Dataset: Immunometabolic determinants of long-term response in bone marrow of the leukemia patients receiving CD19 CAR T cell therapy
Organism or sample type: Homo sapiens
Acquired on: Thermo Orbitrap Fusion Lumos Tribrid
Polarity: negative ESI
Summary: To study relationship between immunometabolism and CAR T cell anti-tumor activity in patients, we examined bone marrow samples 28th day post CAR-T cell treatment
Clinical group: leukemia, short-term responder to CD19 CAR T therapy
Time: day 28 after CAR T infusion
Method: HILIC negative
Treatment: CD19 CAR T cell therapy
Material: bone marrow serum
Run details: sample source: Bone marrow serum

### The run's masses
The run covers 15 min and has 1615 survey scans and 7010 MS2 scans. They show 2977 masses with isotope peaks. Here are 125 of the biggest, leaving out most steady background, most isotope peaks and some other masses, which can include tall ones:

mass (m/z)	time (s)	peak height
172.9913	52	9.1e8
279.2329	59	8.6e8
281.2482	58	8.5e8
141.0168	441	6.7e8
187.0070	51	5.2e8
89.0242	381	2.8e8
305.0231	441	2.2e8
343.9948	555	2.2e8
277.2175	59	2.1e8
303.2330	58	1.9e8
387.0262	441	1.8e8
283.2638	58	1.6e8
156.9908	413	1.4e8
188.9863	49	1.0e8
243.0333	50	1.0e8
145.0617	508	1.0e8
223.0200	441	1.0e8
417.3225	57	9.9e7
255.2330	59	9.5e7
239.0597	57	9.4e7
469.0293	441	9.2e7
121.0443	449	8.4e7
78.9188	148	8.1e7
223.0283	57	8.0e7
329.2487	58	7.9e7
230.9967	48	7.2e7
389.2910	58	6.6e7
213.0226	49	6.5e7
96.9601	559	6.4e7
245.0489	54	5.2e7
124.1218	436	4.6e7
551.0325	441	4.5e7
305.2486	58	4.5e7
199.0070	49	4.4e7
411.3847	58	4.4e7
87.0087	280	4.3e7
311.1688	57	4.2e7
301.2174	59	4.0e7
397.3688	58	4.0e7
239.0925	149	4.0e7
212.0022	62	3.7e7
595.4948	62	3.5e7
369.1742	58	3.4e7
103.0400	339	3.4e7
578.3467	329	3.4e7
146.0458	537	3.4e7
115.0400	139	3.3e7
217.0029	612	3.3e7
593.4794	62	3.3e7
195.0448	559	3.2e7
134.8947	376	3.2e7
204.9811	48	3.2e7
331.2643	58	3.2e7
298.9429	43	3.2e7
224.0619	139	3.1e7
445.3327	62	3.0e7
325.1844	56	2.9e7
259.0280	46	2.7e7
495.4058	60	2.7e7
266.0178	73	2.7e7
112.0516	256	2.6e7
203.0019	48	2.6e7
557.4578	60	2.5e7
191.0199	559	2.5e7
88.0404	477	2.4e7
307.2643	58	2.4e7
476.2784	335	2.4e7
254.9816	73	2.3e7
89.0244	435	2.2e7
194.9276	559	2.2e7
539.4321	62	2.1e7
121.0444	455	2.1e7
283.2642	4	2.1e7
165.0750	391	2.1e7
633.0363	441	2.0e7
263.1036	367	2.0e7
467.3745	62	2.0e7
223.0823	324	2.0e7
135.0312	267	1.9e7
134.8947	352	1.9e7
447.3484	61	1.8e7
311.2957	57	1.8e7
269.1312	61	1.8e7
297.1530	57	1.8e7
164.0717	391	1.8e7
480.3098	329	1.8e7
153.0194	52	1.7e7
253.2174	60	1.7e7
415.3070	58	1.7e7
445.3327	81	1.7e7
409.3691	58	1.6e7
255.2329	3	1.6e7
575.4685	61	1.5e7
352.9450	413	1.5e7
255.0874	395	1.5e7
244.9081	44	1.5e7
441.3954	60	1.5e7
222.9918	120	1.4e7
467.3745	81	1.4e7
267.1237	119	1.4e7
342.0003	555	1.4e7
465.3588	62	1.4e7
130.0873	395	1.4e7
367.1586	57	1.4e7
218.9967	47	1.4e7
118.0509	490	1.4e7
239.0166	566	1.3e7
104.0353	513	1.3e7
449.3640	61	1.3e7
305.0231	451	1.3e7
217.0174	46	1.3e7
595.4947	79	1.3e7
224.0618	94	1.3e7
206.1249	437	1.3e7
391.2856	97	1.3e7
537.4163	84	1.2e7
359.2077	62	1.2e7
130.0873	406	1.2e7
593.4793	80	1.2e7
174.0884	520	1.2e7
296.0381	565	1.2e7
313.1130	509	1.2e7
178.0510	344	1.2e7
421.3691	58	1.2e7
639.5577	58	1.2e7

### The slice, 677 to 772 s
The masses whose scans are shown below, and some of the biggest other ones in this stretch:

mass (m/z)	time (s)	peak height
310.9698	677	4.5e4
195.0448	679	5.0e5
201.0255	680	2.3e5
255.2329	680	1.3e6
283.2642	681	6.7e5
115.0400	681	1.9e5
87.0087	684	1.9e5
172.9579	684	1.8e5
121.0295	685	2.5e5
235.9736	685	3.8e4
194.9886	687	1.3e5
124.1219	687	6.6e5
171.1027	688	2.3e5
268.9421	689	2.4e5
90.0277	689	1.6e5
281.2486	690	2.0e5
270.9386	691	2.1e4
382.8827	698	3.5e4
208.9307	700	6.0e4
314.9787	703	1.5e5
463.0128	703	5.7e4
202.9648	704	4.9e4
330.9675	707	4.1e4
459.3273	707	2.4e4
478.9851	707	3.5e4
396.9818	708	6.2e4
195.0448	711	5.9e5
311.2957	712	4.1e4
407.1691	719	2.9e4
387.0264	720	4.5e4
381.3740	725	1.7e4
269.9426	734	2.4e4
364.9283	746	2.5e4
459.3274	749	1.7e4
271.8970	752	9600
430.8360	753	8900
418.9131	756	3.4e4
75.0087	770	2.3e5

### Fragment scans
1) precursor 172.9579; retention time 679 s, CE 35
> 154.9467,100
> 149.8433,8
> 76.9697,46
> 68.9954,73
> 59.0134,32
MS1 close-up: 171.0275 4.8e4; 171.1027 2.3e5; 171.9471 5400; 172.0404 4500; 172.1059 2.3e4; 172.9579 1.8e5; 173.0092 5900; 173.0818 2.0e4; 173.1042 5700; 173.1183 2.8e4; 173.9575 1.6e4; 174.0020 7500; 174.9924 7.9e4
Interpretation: Likely inorganic or metal-containing ion. This scan alone may not settle the call. (p = 0.78)

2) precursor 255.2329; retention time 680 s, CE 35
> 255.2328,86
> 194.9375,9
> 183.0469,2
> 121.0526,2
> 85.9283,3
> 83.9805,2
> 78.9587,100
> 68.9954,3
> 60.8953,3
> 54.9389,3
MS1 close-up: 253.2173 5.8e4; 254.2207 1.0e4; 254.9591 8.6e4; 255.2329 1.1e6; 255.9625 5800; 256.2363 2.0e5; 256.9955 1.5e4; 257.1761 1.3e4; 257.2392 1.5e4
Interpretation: Tentative composition C16H31O2-. Some main peaks are unassigned, so the spectrum may be mixed.

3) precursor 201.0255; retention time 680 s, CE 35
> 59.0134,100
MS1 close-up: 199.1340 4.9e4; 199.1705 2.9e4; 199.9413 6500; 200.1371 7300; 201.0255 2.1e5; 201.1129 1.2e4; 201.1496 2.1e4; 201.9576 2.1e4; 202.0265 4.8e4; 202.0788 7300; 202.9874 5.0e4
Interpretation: Unassigned.

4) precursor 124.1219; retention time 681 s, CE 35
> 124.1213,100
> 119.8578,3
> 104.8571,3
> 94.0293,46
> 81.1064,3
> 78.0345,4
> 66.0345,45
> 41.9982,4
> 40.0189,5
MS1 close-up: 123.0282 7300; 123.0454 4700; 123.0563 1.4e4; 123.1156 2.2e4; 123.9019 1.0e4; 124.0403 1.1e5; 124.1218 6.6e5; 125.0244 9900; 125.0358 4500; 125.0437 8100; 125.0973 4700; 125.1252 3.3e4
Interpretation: Unassigned.

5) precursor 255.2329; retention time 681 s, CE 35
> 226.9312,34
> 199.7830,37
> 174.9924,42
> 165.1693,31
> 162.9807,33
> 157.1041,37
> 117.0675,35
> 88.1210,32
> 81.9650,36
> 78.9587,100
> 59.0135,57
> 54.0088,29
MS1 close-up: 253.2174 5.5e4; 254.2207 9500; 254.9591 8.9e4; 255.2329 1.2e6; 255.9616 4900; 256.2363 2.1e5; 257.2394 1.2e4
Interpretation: Tentative composition C16H31O2-. Some main peaks are unassigned, so the spectrum may be mixed.

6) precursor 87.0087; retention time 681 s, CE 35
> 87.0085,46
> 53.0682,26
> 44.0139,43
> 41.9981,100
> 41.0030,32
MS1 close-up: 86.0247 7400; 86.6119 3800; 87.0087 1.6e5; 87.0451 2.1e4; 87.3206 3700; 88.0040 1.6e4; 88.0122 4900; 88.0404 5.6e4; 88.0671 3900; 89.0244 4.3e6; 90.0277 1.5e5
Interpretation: Composition C3H3O3-; not identified further. Some main peaks are unassigned, so the spectrum may be mixed.

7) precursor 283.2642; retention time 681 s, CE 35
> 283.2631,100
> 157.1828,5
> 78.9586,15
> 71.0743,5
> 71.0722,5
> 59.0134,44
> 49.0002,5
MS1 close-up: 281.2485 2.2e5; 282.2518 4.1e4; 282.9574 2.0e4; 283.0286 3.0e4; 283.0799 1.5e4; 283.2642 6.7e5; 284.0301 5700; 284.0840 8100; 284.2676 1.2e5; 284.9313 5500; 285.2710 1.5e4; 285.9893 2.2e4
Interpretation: Likely formula C18H36O2 ([M-H]-, ion C18H35O2-). (p = 0.85).
Chance of each structure for C18H36O2 [M-H]-: 0.32 Palmityl acetate, CCCCCCCCCCCCCCCCOC(C)=O; 0.68 not listed
Peak assignments: m/z 283.2631 C18H35O2- precursor; m/z 59.0134 C2H3O2-

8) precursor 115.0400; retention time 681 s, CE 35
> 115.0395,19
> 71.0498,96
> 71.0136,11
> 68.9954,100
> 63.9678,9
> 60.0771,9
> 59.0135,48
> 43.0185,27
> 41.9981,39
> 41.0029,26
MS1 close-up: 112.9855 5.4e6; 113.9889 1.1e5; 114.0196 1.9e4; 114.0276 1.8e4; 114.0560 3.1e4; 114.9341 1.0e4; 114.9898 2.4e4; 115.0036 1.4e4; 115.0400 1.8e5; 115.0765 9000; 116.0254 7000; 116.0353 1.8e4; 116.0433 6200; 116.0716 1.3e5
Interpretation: Composition C5H7O3-; not identified further. (p = 1.00).
Peak assignments: m/z 115.0395 C5H7O3- precursor; m/z 71.0498 C4H7O-; m/z 71.0136 C3H3O2-; m/z 59.0135 C2H3O2-; m/z 43.0185 C2H3O-; m/z 41.0029 C2HO-

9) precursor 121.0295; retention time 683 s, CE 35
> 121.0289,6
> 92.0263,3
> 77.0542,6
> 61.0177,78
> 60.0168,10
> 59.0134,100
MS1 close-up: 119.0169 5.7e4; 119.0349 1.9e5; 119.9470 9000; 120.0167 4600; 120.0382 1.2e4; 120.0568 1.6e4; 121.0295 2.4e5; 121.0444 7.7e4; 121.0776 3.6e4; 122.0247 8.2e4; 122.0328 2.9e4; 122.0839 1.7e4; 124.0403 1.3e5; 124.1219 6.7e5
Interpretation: Likely formula C7H6O2 ([M-H]-, ion C7H5O2-).

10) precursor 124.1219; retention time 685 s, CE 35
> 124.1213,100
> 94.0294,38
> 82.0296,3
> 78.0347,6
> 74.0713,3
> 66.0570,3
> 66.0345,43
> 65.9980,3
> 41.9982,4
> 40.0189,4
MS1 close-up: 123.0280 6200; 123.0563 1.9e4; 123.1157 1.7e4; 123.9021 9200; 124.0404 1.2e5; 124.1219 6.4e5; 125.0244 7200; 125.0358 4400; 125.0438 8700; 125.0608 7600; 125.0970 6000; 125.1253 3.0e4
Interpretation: Not annotated.

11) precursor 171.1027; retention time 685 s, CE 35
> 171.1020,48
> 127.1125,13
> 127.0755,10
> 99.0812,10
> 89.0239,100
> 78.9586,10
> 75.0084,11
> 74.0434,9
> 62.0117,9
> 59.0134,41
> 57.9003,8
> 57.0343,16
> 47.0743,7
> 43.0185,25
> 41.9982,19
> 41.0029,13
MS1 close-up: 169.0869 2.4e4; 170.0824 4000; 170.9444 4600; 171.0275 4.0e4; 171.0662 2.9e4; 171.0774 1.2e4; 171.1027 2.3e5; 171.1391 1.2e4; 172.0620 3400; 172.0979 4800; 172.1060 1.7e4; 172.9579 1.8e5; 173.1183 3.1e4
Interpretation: Likely 3-Hexenyl lactate, CCC=CCCOC(=O)C(C)O (C9H16O3, [M-H]-). (p = 0.71).
Chance of each structure for C9H16O3 [M-H]-: 0.71 3-Hexenyl lactate, CCC=CCCOC(=O)C(C)O; 0.29 not listed
Peak assignments: m/z 171.1020 C9H15O3- precursor; m/z 127.1125 C8H15O-; m/z 127.0755 C7H11O2-; m/z 99.0812 C6H11O- from *OCCC=CCC; m/z 89.0239 C3H5O3-; m/z 75.0084 C2H3O3-; m/z 59.0134 C2H3O2- acetate or sugar cross-ring ion; m/z 57.0343 C3H5O-; m/z 43.0185 C2H3O-; m/z 41.0029 C2HO-

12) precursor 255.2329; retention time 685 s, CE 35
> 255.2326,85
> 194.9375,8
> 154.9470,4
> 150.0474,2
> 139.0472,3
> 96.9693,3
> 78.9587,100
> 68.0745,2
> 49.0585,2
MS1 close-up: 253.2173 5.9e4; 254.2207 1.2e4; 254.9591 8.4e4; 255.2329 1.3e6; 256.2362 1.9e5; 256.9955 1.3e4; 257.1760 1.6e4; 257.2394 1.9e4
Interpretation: Tentative composition C16H31O2-. Some main peaks are unassigned, so the spectrum may be mixed.

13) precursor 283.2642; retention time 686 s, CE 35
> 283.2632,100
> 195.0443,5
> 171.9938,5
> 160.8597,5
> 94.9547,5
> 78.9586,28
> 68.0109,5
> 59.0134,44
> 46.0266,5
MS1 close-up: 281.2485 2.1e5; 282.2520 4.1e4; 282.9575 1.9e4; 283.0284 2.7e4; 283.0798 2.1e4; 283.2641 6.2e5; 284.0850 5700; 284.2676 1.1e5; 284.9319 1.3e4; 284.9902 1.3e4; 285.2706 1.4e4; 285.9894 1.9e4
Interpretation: Likely formula C18H36O2 ([M-H]-, ion C18H35O2-).

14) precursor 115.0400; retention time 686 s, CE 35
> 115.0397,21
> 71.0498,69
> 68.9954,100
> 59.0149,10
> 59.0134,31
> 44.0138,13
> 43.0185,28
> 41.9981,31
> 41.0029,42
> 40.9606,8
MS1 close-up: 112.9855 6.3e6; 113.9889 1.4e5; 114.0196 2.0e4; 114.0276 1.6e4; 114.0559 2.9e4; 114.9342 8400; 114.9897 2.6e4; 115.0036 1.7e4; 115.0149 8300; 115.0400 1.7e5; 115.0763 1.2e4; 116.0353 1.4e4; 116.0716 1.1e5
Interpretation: Composition C5H7O3-; not identified further. (p = 1.00).
Peak assignments: m/z 115.0397 C5H7O3- precursor; m/z 71.0498 C4H7O-; m/z 59.0134 C2H3O2-; m/z 43.0185 C2H3O-; m/z 41.0029 C2HO-

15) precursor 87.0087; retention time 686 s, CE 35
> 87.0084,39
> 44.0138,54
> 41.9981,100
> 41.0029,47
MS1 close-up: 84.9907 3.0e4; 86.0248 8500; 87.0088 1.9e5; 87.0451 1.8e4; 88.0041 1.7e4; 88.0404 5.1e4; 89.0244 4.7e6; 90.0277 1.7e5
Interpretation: Composition C3H3O3-; not identified further. Some main peaks are unassigned, so the spectrum may be mixed.

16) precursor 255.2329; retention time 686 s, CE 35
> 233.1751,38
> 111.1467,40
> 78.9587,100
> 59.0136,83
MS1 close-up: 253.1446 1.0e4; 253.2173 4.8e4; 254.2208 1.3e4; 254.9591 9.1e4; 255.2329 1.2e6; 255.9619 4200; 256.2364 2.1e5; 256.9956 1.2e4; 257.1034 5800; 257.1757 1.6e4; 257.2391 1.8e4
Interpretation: Composition C16H31O2-; not identified further. Some main peaks are unassigned, so the spectrum may be mixed.

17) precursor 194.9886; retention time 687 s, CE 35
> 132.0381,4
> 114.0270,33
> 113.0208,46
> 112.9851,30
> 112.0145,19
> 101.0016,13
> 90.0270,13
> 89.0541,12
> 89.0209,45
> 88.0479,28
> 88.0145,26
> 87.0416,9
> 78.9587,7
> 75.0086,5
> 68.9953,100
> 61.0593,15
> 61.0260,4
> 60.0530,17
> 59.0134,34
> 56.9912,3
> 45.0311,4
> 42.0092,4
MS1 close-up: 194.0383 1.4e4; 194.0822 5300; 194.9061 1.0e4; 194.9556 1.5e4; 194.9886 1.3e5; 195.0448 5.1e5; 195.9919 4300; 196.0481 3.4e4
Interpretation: Unassigned. The spectrum may be mixed.

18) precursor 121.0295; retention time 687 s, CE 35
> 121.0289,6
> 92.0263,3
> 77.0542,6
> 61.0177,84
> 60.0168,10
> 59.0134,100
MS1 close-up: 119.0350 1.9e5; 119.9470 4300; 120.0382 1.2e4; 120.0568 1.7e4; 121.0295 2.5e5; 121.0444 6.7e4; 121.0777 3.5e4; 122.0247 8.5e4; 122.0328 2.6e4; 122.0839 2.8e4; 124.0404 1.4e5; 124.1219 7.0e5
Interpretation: Likely formula C7H6O2 ([M-H]-, ion C7H5O2-).

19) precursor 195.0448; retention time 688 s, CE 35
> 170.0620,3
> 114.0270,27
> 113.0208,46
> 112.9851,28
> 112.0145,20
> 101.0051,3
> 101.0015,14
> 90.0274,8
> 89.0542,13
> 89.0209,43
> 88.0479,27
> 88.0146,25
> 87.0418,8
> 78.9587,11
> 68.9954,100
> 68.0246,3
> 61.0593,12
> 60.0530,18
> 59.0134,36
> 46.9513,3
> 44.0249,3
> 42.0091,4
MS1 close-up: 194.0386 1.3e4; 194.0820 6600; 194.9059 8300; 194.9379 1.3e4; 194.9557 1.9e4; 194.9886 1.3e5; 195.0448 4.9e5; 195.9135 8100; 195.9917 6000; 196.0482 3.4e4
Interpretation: Tentative composition C13H7O2-. May be an in-source fragment. Some main peaks are unassigned, so the spectrum may be mixed.

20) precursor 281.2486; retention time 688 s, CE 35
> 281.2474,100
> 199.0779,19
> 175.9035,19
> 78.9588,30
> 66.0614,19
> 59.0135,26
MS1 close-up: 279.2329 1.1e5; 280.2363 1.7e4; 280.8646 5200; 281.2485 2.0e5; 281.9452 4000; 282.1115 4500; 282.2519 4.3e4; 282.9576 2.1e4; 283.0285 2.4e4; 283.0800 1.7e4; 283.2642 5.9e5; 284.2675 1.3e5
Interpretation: Composition C18H33O2-; not identified further. This scan alone may not settle the call.

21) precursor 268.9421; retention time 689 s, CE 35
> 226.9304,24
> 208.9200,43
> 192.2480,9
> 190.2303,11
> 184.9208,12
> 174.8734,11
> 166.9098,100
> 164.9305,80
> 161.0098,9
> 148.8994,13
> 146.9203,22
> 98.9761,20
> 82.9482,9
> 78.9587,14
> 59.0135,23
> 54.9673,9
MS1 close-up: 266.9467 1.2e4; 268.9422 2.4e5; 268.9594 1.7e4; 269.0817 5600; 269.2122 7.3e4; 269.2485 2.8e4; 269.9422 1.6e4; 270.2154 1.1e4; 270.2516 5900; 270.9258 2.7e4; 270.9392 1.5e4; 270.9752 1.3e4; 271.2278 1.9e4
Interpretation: Likely inorganic or metal-containing ion. (p = 0.80)

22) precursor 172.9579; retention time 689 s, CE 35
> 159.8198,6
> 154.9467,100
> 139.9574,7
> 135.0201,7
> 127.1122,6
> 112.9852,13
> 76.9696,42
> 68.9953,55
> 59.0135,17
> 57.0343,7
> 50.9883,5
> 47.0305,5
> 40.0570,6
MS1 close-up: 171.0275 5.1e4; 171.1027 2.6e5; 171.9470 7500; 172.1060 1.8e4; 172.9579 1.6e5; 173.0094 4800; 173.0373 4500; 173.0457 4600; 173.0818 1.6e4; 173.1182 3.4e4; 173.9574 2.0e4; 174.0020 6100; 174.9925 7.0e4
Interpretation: Likely inorganic or metal-containing ion. (p = 0.80)

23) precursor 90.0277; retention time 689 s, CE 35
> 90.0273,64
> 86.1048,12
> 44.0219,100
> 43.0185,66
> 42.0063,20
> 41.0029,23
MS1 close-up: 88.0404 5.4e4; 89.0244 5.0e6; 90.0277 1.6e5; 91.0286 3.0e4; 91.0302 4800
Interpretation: Composition C3H5O3-; not identified further. The selected precursor is its M+1 isotope peak.

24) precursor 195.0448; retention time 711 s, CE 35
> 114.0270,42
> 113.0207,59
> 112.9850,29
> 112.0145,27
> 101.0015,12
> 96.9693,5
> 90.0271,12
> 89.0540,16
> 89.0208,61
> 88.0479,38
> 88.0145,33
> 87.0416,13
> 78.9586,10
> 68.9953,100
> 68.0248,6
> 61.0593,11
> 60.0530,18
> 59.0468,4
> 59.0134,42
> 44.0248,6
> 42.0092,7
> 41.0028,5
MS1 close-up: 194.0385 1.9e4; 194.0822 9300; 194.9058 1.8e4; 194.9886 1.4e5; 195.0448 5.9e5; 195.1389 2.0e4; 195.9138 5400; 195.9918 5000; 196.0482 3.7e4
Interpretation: By mass alone: 68.0248 C2H2N3-, 59.0134 C2H3O2-.

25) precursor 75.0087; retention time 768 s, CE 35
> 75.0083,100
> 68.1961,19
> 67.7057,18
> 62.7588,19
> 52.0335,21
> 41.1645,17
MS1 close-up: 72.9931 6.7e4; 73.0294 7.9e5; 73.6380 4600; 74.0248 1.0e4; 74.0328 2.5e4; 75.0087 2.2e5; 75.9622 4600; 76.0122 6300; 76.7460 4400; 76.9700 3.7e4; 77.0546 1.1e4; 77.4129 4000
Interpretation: Composition C2H3O3-; not identified further. May be an in-source fragment.

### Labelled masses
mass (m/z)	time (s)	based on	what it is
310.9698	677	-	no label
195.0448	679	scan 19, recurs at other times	tentatively C13H7O2- (the spectrum may be mixed) (perhaps background, or a peak's tail)
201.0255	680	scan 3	no label
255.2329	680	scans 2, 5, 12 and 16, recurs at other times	tentatively C16H31O2- (the spectrum may be mixed) (perhaps background, or a peak's tail)
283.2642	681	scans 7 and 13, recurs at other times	probably C18H36O2 [M-H]- (perhaps background, or a peak's tail)
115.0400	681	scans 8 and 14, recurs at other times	C5H7O3- (perhaps background, or a peak's tail)
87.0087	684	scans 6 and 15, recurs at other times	probably C3H3O3- (the spectrum may be mixed) (perhaps background, or a peak's tail)
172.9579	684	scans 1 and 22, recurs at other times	probably an inorganic or metal-containing ion (perhaps background, or a peak's tail)
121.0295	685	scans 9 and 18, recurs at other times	probably C7H6O2 [M-H]- (perhaps background, or a peak's tail)
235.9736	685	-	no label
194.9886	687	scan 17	no label
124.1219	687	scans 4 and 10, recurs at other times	no label (perhaps background, or a peak's tail)
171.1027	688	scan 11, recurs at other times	likely 3-Hexenyl lactate, C9H16O3 [M-H]- (perhaps background, or a peak's tail)
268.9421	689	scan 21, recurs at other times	probably an inorganic or metal-containing ion (perhaps background, or a peak's tail)
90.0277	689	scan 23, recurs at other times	perhaps an isotope peak of C3H5O3- (perhaps background, or a peak's tail)
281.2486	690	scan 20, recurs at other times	probably C18H33O2- (perhaps background, or a peak's tail)
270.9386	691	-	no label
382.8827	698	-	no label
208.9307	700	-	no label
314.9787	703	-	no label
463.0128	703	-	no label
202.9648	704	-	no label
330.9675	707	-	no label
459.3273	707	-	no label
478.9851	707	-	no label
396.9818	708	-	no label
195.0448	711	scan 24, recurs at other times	no label (perhaps background, or a peak's tail)
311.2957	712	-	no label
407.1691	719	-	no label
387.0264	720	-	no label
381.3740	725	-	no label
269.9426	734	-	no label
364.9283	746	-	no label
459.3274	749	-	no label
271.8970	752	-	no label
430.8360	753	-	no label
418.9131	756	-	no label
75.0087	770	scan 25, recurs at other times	probably C2H3O3- (perhaps background, or a peak's tail)